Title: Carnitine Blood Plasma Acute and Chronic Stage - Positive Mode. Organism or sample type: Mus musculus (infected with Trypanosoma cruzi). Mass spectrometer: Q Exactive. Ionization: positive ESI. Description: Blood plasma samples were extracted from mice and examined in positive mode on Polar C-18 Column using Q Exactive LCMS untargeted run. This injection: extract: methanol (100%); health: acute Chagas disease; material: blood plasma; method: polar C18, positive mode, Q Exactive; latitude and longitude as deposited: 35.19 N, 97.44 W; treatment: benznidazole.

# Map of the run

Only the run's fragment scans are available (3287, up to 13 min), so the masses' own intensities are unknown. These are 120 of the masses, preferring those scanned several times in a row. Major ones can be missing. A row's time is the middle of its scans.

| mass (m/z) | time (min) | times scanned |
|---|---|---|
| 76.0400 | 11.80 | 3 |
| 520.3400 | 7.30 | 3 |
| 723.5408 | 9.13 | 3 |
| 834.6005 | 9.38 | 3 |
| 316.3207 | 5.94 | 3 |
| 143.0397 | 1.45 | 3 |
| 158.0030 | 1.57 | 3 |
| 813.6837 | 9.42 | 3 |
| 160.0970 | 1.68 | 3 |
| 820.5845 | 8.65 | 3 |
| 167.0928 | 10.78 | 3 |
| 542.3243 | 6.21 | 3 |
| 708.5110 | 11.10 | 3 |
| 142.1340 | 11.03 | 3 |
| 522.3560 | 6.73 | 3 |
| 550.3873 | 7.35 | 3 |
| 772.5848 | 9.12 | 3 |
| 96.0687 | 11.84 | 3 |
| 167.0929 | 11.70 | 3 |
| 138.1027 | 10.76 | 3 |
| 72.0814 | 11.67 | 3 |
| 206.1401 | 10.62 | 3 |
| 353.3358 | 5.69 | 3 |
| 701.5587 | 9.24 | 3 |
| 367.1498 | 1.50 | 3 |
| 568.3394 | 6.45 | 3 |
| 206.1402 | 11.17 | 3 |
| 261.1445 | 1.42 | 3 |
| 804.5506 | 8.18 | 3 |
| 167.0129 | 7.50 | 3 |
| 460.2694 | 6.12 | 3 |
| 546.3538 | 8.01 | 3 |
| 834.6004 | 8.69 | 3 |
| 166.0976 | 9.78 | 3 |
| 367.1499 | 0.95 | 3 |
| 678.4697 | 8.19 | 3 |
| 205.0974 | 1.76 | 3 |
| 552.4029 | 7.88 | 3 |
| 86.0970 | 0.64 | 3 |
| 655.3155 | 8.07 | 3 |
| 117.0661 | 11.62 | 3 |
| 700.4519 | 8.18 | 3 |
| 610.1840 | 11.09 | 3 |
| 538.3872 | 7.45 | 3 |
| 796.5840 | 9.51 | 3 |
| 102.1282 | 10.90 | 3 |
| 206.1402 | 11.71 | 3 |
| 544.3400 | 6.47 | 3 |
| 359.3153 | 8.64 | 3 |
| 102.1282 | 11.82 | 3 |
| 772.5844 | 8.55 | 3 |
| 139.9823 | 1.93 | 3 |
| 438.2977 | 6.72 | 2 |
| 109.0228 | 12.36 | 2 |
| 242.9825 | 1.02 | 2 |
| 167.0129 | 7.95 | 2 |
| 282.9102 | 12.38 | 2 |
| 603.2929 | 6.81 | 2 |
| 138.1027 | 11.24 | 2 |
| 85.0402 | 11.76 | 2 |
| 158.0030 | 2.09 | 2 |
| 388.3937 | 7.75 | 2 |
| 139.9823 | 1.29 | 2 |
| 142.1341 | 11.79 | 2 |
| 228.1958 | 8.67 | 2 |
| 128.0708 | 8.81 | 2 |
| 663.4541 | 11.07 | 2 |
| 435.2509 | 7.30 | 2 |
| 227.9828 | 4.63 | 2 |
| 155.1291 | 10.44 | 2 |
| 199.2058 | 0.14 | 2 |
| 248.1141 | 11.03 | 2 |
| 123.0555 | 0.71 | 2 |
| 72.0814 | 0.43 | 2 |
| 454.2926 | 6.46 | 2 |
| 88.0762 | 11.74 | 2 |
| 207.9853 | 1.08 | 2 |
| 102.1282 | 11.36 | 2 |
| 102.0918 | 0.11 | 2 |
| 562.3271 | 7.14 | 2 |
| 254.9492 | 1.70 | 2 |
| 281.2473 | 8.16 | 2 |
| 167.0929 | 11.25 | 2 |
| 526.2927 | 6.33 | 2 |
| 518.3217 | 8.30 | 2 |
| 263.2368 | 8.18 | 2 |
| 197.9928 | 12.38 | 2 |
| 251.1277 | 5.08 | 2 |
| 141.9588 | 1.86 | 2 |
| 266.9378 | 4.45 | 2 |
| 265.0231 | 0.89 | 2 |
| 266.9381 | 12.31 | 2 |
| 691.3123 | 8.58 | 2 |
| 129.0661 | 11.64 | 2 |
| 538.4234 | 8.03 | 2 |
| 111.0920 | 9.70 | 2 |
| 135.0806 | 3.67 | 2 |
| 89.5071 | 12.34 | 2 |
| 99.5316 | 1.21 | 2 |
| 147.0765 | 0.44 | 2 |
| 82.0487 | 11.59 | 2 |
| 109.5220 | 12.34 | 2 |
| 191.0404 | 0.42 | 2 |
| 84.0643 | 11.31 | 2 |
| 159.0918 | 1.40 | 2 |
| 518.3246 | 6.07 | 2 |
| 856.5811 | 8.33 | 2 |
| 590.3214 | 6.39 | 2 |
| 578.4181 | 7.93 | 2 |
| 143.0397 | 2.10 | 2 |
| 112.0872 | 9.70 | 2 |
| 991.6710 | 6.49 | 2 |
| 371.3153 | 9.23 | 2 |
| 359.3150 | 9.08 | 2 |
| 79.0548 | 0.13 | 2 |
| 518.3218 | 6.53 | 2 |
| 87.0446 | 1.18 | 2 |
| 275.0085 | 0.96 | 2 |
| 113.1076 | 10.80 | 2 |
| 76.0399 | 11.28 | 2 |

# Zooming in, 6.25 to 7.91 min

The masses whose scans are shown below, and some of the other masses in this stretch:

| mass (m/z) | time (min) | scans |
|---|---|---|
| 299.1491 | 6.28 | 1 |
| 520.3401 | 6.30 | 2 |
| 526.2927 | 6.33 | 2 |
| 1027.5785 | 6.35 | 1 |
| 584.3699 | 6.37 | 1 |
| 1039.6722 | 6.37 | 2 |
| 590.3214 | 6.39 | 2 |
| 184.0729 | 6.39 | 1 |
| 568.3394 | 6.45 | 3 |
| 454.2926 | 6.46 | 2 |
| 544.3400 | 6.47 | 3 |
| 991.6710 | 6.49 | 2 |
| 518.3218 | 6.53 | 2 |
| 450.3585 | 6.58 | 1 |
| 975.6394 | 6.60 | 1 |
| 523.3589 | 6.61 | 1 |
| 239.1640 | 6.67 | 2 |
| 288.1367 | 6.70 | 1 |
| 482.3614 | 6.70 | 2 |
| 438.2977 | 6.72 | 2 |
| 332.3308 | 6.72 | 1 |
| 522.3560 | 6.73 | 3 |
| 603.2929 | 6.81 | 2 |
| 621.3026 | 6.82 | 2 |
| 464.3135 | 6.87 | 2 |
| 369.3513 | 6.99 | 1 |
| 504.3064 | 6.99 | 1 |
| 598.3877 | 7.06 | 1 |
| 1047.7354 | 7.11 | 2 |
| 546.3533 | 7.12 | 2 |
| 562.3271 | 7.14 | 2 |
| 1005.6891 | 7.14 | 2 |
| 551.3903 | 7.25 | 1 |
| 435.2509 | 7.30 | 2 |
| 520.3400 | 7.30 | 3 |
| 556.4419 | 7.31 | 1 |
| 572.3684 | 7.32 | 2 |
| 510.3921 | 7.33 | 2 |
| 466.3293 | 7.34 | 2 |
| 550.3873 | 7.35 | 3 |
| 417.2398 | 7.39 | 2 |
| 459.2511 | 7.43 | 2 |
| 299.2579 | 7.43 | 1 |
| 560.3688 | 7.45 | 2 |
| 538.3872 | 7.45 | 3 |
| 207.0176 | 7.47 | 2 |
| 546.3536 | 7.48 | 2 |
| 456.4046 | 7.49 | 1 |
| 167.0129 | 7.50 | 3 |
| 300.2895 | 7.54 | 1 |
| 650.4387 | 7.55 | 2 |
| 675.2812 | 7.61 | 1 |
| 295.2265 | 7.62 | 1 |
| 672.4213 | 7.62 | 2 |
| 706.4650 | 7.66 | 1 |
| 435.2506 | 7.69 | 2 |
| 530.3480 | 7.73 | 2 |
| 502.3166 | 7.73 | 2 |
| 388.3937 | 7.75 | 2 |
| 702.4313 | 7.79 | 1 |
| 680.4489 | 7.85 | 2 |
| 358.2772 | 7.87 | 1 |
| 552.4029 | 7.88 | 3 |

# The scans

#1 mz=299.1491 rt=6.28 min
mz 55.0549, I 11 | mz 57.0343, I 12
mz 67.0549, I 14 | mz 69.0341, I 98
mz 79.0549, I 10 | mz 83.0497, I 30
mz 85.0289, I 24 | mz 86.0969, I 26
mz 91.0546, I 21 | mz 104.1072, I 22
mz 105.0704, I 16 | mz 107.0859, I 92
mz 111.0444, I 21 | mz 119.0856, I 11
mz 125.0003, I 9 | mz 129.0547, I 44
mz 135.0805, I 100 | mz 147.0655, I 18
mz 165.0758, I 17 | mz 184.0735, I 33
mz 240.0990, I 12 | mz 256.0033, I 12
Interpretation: Precursor loses C6H12O6 to 119.0856. By mass alone: 119.0856 C9H11+, 111.0444 C6H7O2+, 107.0859 C8H11+, 105.0704 C8H9+, 104.1072 C5H14NO+, 91.0546 C7H7+, 86.0969 C5H12N+, 85.0289 C4H5O2+, 83.0497 C5H7O+, 79.0549 C6H7+, 69.0341 C4H5O+, 67.0549 C5H7+, 57.0343 C3H5O+, 55.0549 C4H7+. Possible markers: 104.1072 (choline), 91.0546 (benzyl or tropylium).

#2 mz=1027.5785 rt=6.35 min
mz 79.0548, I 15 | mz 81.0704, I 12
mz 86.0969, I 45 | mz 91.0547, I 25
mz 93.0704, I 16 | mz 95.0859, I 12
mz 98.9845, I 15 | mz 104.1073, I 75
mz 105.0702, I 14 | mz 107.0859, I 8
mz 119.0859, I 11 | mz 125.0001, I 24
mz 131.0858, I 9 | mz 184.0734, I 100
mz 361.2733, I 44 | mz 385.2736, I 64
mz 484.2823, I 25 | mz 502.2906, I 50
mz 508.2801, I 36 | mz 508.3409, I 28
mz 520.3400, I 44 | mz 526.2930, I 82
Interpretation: By mass alone: 131.0858 C10H11+, 119.0859 C9H11+, 107.0859 C8H11+, 105.0702 C8H9+, 104.1073 C5H14NO+, 95.0859 C7H11+, 93.0704 C7H9+, 91.0547 C7H7+, 86.0969 C5H12N+, 81.0704 C6H9+, 79.0548 C6H7+. Possible markers: 104.1073 (choline), 91.0547 (benzyl or tropylium).

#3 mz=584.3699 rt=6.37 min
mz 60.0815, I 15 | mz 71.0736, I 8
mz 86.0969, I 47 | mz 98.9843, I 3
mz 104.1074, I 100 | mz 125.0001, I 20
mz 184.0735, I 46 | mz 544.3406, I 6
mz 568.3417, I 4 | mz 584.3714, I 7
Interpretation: LPC 23:5, C31H54NO7P, [M+H]+; lysophosphatidylcholine by its class-specific fragments. Double-bond position and branching are not determined.
Peak formulas, by exact mass:
60.0815 C3H10N+
86.0969 C5H12N+
104.1074 C5H14NO+
125.0001 C2H6O4P+
184.0735 C5H15NO4P+
544.3406 C28H51NO7P+ loss of C3H4
568.3417 C30H51NO7P+ loss of CH4
584.3714 precursor

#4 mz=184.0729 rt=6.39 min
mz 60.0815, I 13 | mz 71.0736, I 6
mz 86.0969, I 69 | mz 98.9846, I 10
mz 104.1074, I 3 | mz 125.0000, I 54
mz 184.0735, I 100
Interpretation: The ion is C5H15NO4P+.
Peak formulas, by exact mass:
60.0815 C3H10N+ loss of C2H5O4P
86.0969 C5H12N+ loss of H3PO4
98.9846 H4O4P+ loss of C5H11N
125.0000 C2H6O4P+ loss of C3H9N
184.0735 precursor

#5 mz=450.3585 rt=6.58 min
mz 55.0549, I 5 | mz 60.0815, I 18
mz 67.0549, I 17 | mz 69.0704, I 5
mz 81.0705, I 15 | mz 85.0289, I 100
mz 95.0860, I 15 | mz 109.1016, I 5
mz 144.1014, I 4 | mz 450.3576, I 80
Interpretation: The ion is C27H48NO4+.
Peak formulas, by exact mass:
55.0549 C4H7+
60.0815 C3H10N+
67.0549 C5H7+
69.0704 C5H9+
81.0705 C6H9+
85.0289 C4H5O2+
95.0860 C7H11+
109.1016 C8H13+
450.3576 precursor

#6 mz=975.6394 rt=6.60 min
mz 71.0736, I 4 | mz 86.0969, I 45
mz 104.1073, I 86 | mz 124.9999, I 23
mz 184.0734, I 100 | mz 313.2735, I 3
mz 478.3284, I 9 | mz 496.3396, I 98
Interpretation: By mass alone: 104.1073 C5H14NO+, 86.0969 C5H12N+. Possible markers: 104.1073 (choline).

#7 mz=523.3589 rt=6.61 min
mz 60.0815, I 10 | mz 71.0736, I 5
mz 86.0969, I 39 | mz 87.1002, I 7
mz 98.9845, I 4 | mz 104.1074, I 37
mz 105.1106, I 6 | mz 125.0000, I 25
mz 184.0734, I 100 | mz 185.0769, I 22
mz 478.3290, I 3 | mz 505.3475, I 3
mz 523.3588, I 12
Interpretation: The ion is C26H53NO7P+. Class: Glycerophospholipids. What was isolated is the M+1 isotope of that ion.

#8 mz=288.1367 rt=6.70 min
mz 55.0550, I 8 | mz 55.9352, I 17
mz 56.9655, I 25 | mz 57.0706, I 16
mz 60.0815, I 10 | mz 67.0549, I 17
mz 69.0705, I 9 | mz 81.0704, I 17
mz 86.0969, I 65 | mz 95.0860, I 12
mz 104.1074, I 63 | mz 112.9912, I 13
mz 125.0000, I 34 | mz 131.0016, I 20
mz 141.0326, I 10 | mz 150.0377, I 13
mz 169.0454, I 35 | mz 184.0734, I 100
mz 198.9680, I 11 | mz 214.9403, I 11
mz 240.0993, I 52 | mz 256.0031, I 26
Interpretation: By mass alone: 104.1074 C5H14NO+, 95.0860 C7H11+, 86.0969 C5H12N+, 81.0704 C6H9+, 69.0705 C5H9+, 67.0549 C5H7+, 60.0815 C3H10N+, 57.0706 C4H9+, 55.0550 C4H7+. Possible markers: 104.1074 (choline).

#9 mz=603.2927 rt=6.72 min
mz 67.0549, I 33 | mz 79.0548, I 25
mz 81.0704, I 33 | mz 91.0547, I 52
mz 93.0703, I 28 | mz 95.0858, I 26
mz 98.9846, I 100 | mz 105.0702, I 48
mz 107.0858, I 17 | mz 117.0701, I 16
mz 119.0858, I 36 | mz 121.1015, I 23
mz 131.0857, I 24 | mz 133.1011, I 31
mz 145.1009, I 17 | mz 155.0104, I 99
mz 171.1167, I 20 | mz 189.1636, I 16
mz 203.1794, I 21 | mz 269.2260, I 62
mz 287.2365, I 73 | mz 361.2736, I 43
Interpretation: Tentative composition C29H48O11P+.
Peak formulas, by exact mass:
67.0549 C5H7+
79.0548 C6H7+
81.0704 C6H9+
91.0547 C7H7+
93.0703 C7H9+
95.0858 C7H11+
98.9846 H4O4P+
105.0702 C8H9+
107.0858 C8H11+
117.0701 C9H9+
119.0858 C9H11+
121.1015 C9H13+
131.0857 C10H11+
133.1011 C10H13+
145.1009 C11H13+
155.0104 C3H8O5P+
171.1167 C13H15+
189.1636 C14H21+
203.1794 C15H23+
269.2260 C20H29+
287.2365 C20H31O+
361.2736 C23H37O3+

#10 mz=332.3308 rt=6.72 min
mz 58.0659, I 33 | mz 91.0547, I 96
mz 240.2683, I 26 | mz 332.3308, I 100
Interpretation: Tentatively Benzyl-dimethyl-tetradecylammonium, CCCCCCCCCCCCCC[N+](C)(C)Cc1ccccc1 or a related isomer (C23H42N, [M]+). Class: Benzene and substituted derivatives.
Peak formulas, by exact mass:
58.0659 C3H8N+
91.0547 C7H7+
240.2683 C16H34N+ loss of C7H8
332.3308 precursor

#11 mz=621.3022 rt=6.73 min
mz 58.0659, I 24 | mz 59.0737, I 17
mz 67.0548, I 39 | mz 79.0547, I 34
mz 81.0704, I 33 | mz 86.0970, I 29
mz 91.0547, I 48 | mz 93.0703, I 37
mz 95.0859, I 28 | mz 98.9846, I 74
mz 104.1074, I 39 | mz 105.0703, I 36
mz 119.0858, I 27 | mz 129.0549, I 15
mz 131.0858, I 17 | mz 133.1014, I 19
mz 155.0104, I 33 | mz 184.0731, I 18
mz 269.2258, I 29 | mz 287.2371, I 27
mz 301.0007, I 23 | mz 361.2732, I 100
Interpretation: By mass alone: 133.1014 C10H13+, 131.0858 C10H11+, 129.0549 C6H9O3+, 119.0858 C9H11+, 105.0703 C8H9+, 104.1074 C5H14NO+, 95.0859 C7H11+, 93.0703 C7H9+, 91.0547 C7H7+, 86.0970 C5H12N+, 81.0704 C6H9+, 79.0547 C6H7+, 67.0548 C5H7+, 58.0659 C3H8N+. Possible markers: 104.1074 (choline), 91.0547 (benzyl or tropylium).

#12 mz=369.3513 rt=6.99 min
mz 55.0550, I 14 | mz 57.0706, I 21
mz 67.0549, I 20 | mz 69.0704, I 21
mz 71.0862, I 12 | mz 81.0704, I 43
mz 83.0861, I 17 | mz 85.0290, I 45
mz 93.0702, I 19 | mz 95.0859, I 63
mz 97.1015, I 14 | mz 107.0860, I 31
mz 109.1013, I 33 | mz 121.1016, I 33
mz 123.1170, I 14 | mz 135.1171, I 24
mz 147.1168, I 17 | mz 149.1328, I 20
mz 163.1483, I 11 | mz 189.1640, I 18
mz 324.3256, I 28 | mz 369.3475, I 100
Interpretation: By mass alone: 163.1483 C12H19+, 149.1328 C11H17+, 147.1168 C11H15+, 135.1171 C10H15+, 123.1170 C9H15+, 121.1016 C9H13+, 109.1013 C8H13+, 107.0860 C8H11+, 97.1015 C7H13+, 95.0859 C7H11+, 93.0702 C7H9+, 85.0290 C4H5O2+, 83.0861 C6H11+, 81.0704 C6H9+, 71.0862 C5H11+, 69.0704 C5H9+, 67.0549 C5H7+, 57.0706 C4H9+, 55.0550 C4H7+.

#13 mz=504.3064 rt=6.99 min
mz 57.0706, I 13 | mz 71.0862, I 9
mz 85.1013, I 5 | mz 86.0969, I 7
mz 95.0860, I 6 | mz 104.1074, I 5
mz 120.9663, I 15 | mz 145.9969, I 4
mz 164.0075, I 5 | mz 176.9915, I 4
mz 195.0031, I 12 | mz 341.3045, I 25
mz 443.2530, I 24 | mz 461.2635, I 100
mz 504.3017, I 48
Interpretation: Lipid LPE 18:0 (C23H48NO7P, [M+Na]+), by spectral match. Branching and the place of the chain on the backbone are not determined.
Peak formulas, by exact mass:
104.1074 C5H14NO+
195.0031 C3H9NaO6P+
341.3045 C21H41O3+ loss of C2H7NNaO4P
443.2530 C21H41NaO6P+ loss of C2H7NO
461.2635 C21H43NaO7P+ loss of C2H5N
504.3017 precursor

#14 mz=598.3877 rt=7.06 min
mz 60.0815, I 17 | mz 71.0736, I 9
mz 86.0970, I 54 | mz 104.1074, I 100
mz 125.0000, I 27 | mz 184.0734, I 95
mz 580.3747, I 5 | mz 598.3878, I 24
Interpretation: Level 3: LPC 24:5 | C32H56NO7P | [M+H]+. Double-bond position and branching are not determined.
Peak formulas, by exact mass:
60.0815 C3H10N+
86.0970 C5H12N+
104.1074 C5H14NO+
125.0000 C2H6O4P+
184.0734 C5H15NO4P+
598.3878 precursor

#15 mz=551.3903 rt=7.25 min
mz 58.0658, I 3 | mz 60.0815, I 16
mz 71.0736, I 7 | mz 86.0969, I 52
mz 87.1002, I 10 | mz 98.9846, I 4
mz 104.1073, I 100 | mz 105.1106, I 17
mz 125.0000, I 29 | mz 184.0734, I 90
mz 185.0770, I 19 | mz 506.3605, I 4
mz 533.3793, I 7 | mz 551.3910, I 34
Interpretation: [M+H]+ of LPC 20:1, C28H56NO7P. What was isolated is the M+1 isotope of that ion.

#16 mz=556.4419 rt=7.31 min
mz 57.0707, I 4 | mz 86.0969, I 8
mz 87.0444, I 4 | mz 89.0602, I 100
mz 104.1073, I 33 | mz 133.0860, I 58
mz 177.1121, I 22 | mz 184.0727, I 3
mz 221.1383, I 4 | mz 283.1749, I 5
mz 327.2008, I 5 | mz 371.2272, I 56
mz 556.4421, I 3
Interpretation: The ion is C28H62NO9+. Class: Organooxygen compounds.
Peak formulas, by exact mass:
89.0602 C4H9O2+
133.0860 C6H13O3+
177.1121 C8H17O4+
221.1383 C10H21O5+
283.1749 C12H27O7+
371.2272 C16H35O9+ loss of C12H27N
556.4421 precursor

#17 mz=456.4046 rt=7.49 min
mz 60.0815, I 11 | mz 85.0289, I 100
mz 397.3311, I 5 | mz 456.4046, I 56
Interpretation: acylcarnitine; CAR 20:0; C27H53NO4; [M+H]+. The spectrum gives chain length, not branching or attachment site.
Peak formulas, by exact mass:
60.0815 C3H10N+
85.0289 C4H5O2+
397.3311 C24H45O4+ loss of C3H9N
456.4046 precursor

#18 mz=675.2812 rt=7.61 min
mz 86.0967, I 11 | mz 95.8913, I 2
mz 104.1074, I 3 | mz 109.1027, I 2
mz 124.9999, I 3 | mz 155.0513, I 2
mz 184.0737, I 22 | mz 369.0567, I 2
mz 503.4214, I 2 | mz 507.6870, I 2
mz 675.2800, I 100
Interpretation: By mass alone: 104.1074 C5H14NO+, 86.0967 C5H12N+.

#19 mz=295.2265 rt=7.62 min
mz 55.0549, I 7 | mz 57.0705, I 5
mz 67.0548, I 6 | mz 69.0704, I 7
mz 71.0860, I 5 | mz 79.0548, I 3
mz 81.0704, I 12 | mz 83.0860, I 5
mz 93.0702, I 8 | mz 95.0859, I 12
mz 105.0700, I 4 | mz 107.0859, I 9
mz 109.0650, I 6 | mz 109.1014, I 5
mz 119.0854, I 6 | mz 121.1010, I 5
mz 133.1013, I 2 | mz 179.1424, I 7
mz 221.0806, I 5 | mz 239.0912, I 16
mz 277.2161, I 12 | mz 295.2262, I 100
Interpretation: The ion is C18H31O3+.
Peak formulas, by exact mass:
55.0549 C4H7+
57.0705 C4H9+
67.0548 C5H7+
69.0704 C5H9+
71.0860 C5H11+
79.0548 C6H7+
81.0704 C6H9+
83.0860 C6H11+
93.0702 C7H9+
95.0859 C7H11+
105.0700 C8H9+ loss of C10H22O3
107.0859 C8H11+ loss of C10H20O3
109.0650 C7H9O+ loss of C11H22O2
109.1014 C8H13+ loss of C10H18O3
119.0854 C9H11+ loss of C9H20O3
121.1010 C9H13+ loss of C9H18O3
133.1013 C10H13+ loss of C8H18O3
277.2161 C18H29O2+ loss of H2O
295.2262 precursor
Structure candidates for C18H30O3 [M+H]+, most likely first:
3,4-Dimethyl-5-pentyl-2-furanheptanoic acid, CCCCCc1oc(CCCCCCC(=O)O)c(C)c1C, p=36%
8-(5-hexylfuran-2-yl)octanoic acid, CCCCCCc1ccc(CCCCCCCC(=O)O)o1, p=3%
other, p=61%

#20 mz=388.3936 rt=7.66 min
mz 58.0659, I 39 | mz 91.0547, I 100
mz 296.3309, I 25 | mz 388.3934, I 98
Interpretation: The ion is C27H50N+.
Peak formulas, by exact mass:
58.0659 C3H8N+
91.0547 C7H7+
296.3309 C20H42N+ loss of C7H8
388.3934 precursor

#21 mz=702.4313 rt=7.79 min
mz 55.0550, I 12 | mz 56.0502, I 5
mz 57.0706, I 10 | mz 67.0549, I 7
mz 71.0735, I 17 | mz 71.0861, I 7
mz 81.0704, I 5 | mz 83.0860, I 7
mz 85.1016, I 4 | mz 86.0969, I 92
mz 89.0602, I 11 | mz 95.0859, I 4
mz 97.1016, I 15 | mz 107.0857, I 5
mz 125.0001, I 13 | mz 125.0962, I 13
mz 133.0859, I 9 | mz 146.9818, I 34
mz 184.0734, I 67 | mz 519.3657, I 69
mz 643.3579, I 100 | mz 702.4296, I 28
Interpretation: Likely formula C34H66NO10P ([M+Na]+, ion C34H66NNaO10P+).
Peak formulas, by exact mass:
55.0550 C4H7+
56.0502 C3H6N+
57.0706 C4H9+
67.0549 C5H7+
71.0861 C5H11+
81.0704 C6H9+
83.0860 C6H11+
85.1016 C6H13+
86.0969 C5H12N+
95.0859 C7H11+
97.1016 C7H13+
107.0857 C8H11+
125.0962 C8H13O+
146.9818 C2H5NaO4P+
519.3657 C29H52NaO6+ loss of C5H14NO4P
643.3579 C31H57NaO10P+ loss of C3H9N
702.4296 precursor

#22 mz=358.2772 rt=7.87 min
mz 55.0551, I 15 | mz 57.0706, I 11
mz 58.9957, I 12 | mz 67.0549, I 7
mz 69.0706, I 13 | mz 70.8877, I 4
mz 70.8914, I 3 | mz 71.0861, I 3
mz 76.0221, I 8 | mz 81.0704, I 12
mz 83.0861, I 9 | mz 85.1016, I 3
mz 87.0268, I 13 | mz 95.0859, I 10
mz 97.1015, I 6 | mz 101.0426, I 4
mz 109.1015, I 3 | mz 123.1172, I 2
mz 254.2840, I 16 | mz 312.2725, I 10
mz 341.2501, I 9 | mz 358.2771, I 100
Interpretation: Likely formula C20H39NO2S ([M+H]+, ion C20H40NO2S+).
Peak formulas, by exact mass:
55.0551 C4H7+
57.0706 C4H9+
58.9957 C2H3S+
67.0549 C5H7+
69.0706 C5H9+
71.0861 C5H11+
76.0221 C2H6NS+
81.0704 C6H9+
83.0861 C6H11+
85.1016 C6H13+
87.0268 C4H7S+
95.0859 C7H11+
97.1015 C7H13+
101.0426 C5H9S+
109.1015 C8H13+
123.1172 C9H15+
254.2840 C17H36N+ loss of C3H4O2S
312.2725 C19H38NS+ loss of CH2O2
358.2771 precursor
Structure candidates for C20H39NO2S [M+H]+, most likely first:
CCCCCCCCCCCCCCCC1NC(C(=O)OC)CS1 (in silico), p=17%
CCCCCCCCCCCCCCCCC1NC(C(=O)O)CS1 (in silico), p=4%
other, p=79%

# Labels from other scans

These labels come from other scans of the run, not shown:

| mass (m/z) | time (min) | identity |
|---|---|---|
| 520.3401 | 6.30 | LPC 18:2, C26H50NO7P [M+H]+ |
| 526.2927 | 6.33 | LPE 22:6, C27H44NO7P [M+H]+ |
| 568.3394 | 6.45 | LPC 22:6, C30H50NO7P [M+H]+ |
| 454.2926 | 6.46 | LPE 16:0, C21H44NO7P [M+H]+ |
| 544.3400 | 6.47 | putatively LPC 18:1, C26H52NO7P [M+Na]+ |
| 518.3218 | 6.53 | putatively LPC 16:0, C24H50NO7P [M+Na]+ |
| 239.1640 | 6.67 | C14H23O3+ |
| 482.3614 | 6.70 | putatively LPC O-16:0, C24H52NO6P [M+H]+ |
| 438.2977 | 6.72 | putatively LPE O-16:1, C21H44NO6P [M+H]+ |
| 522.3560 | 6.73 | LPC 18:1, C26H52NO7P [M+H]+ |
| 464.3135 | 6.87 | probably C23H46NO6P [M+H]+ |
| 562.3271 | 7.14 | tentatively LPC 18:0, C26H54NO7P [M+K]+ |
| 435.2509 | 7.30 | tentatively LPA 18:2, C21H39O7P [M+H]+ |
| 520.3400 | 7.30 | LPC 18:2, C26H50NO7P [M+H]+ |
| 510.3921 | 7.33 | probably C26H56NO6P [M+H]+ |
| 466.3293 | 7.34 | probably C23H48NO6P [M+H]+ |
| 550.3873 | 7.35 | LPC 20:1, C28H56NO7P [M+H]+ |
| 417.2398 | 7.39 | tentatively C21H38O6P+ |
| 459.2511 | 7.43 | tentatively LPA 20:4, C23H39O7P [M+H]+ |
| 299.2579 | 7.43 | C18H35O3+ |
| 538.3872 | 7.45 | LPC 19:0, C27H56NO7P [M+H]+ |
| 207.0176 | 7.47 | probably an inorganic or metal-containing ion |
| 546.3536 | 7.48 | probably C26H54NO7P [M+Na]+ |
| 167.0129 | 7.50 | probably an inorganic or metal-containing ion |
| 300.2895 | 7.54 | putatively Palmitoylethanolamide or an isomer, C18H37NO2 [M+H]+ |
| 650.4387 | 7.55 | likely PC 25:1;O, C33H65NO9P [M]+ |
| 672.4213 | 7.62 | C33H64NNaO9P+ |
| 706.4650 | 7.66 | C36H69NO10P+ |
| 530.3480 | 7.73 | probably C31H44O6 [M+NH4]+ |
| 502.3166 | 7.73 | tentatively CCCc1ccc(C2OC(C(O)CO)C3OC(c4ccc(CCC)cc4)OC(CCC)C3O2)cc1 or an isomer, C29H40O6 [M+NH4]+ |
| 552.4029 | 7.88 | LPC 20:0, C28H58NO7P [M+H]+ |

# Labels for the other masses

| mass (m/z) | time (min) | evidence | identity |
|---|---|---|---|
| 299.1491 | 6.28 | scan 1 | unlabelled |
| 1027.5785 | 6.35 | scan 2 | unlabelled |
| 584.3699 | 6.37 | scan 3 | LPC 23:5, C31H54NO7P [M+H]+ |
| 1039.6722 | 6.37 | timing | probably [2M+H]+ of the molecule that gives 520.3401 (LPC 18:2) |
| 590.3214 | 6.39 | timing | probably [M+Na]+ of the molecule that gives 568.3394 (LPC 22:6) |
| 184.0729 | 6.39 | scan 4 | C5H15NO4P+ |
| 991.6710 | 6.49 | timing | probably [2M+H]+ of the molecule that gives 518.3218 (putatively LPC 16:0) |
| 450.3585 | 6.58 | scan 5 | C27H48NO4+ |
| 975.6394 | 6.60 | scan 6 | unlabelled |
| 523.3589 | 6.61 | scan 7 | perhaps an isotope peak of C26H53NO7P+ |
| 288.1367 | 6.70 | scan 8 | unlabelled |
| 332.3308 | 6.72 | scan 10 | tentatively Benzyl-dimethyl-tetradecylammonium or an isomer, C23H42N [M]+, usually a lab contaminant |
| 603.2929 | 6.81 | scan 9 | tentatively C29H48O11P+ |
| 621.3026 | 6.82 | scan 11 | unlabelled |
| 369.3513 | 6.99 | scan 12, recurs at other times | unlabelled (perhaps background, or a peak's tail) |
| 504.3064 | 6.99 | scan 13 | putatively LPE 18:0, C23H48NO7P [M+Na]+ |
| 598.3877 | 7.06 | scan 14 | LPC 24:5, C32H56NO7P [M+H]+ |
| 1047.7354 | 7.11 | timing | probably [2M+H]+ of the molecule that gives 562.3271 (tentatively LPC 18:0) |
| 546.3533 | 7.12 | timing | probably [M+Na]+ of the molecule that gives 562.3271 (tentatively LPC 18:0) |
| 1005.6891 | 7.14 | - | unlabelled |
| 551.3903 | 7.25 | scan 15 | perhaps an isotope peak of C28H57NO7P+ |
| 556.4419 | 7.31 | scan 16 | C28H62NO9+ |
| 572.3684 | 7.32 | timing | probably [M+Na]+ of the molecule that gives 550.3873 (LPC 20:1) |
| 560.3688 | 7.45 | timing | probably [M+Na]+ of the molecule that gives 538.3872 (LPC 19:0) |
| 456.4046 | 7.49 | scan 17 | CAR 20:0, C27H53NO4 [M+H]+ |
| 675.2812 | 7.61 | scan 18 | unlabelled |
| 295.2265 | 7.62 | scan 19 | C18H31O3+ |
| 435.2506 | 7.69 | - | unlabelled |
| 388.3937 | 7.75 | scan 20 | C27H50N+ |
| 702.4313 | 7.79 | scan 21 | probably C34H66NO10P [M+Na]+ |
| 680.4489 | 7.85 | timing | probably [M+H]+ of the molecule that gives 702.4313 (C34H66NO10P) |
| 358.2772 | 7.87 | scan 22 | probably C20H39NO2S [M+H]+ |

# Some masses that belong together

- At 6.30 min, 2 masses probably come from one molecule, LPC 18:2 (C26H50NO7P): 520.3401 [M+H]+ and 1039.6722 [2M+H]+.
- At 6.45 min, 2 masses probably come from one molecule, LPC 22:6 (C30H50NO7P): 568.3394 [M+H]+ and 590.3214 [M+Na]+.
- At 6.53 min, 2 masses probably come from one molecule, putatively LPC 16:0 (C24H50NO7P): 518.3218 [M+Na]+ and 991.6710 [2M+H]+.
- At 7.14 min, 3 masses probably come from one molecule, tentatively LPC 18:0 (C26H54NO7P): 562.3271 [M+K]+, 546.3533 [M+Na]+ and 1047.7354 [2M+H]+.
- At 7.35 min, 2 masses probably come from one molecule, LPC 20:1 (C28H56NO7P): 550.3873 [M+H]+ and 572.3684 [M+Na]+.
- At 7.45 min, 2 masses probably come from one molecule, LPC 19:0 (C27H56NO7P): 538.3872 [M+H]+ and 560.3688 [M+Na]+.
- At 7.79 min, 2 masses probably come from one molecule, C34H66NO10P: 702.4313 [M+Na]+ and 680.4489 [M+H]+.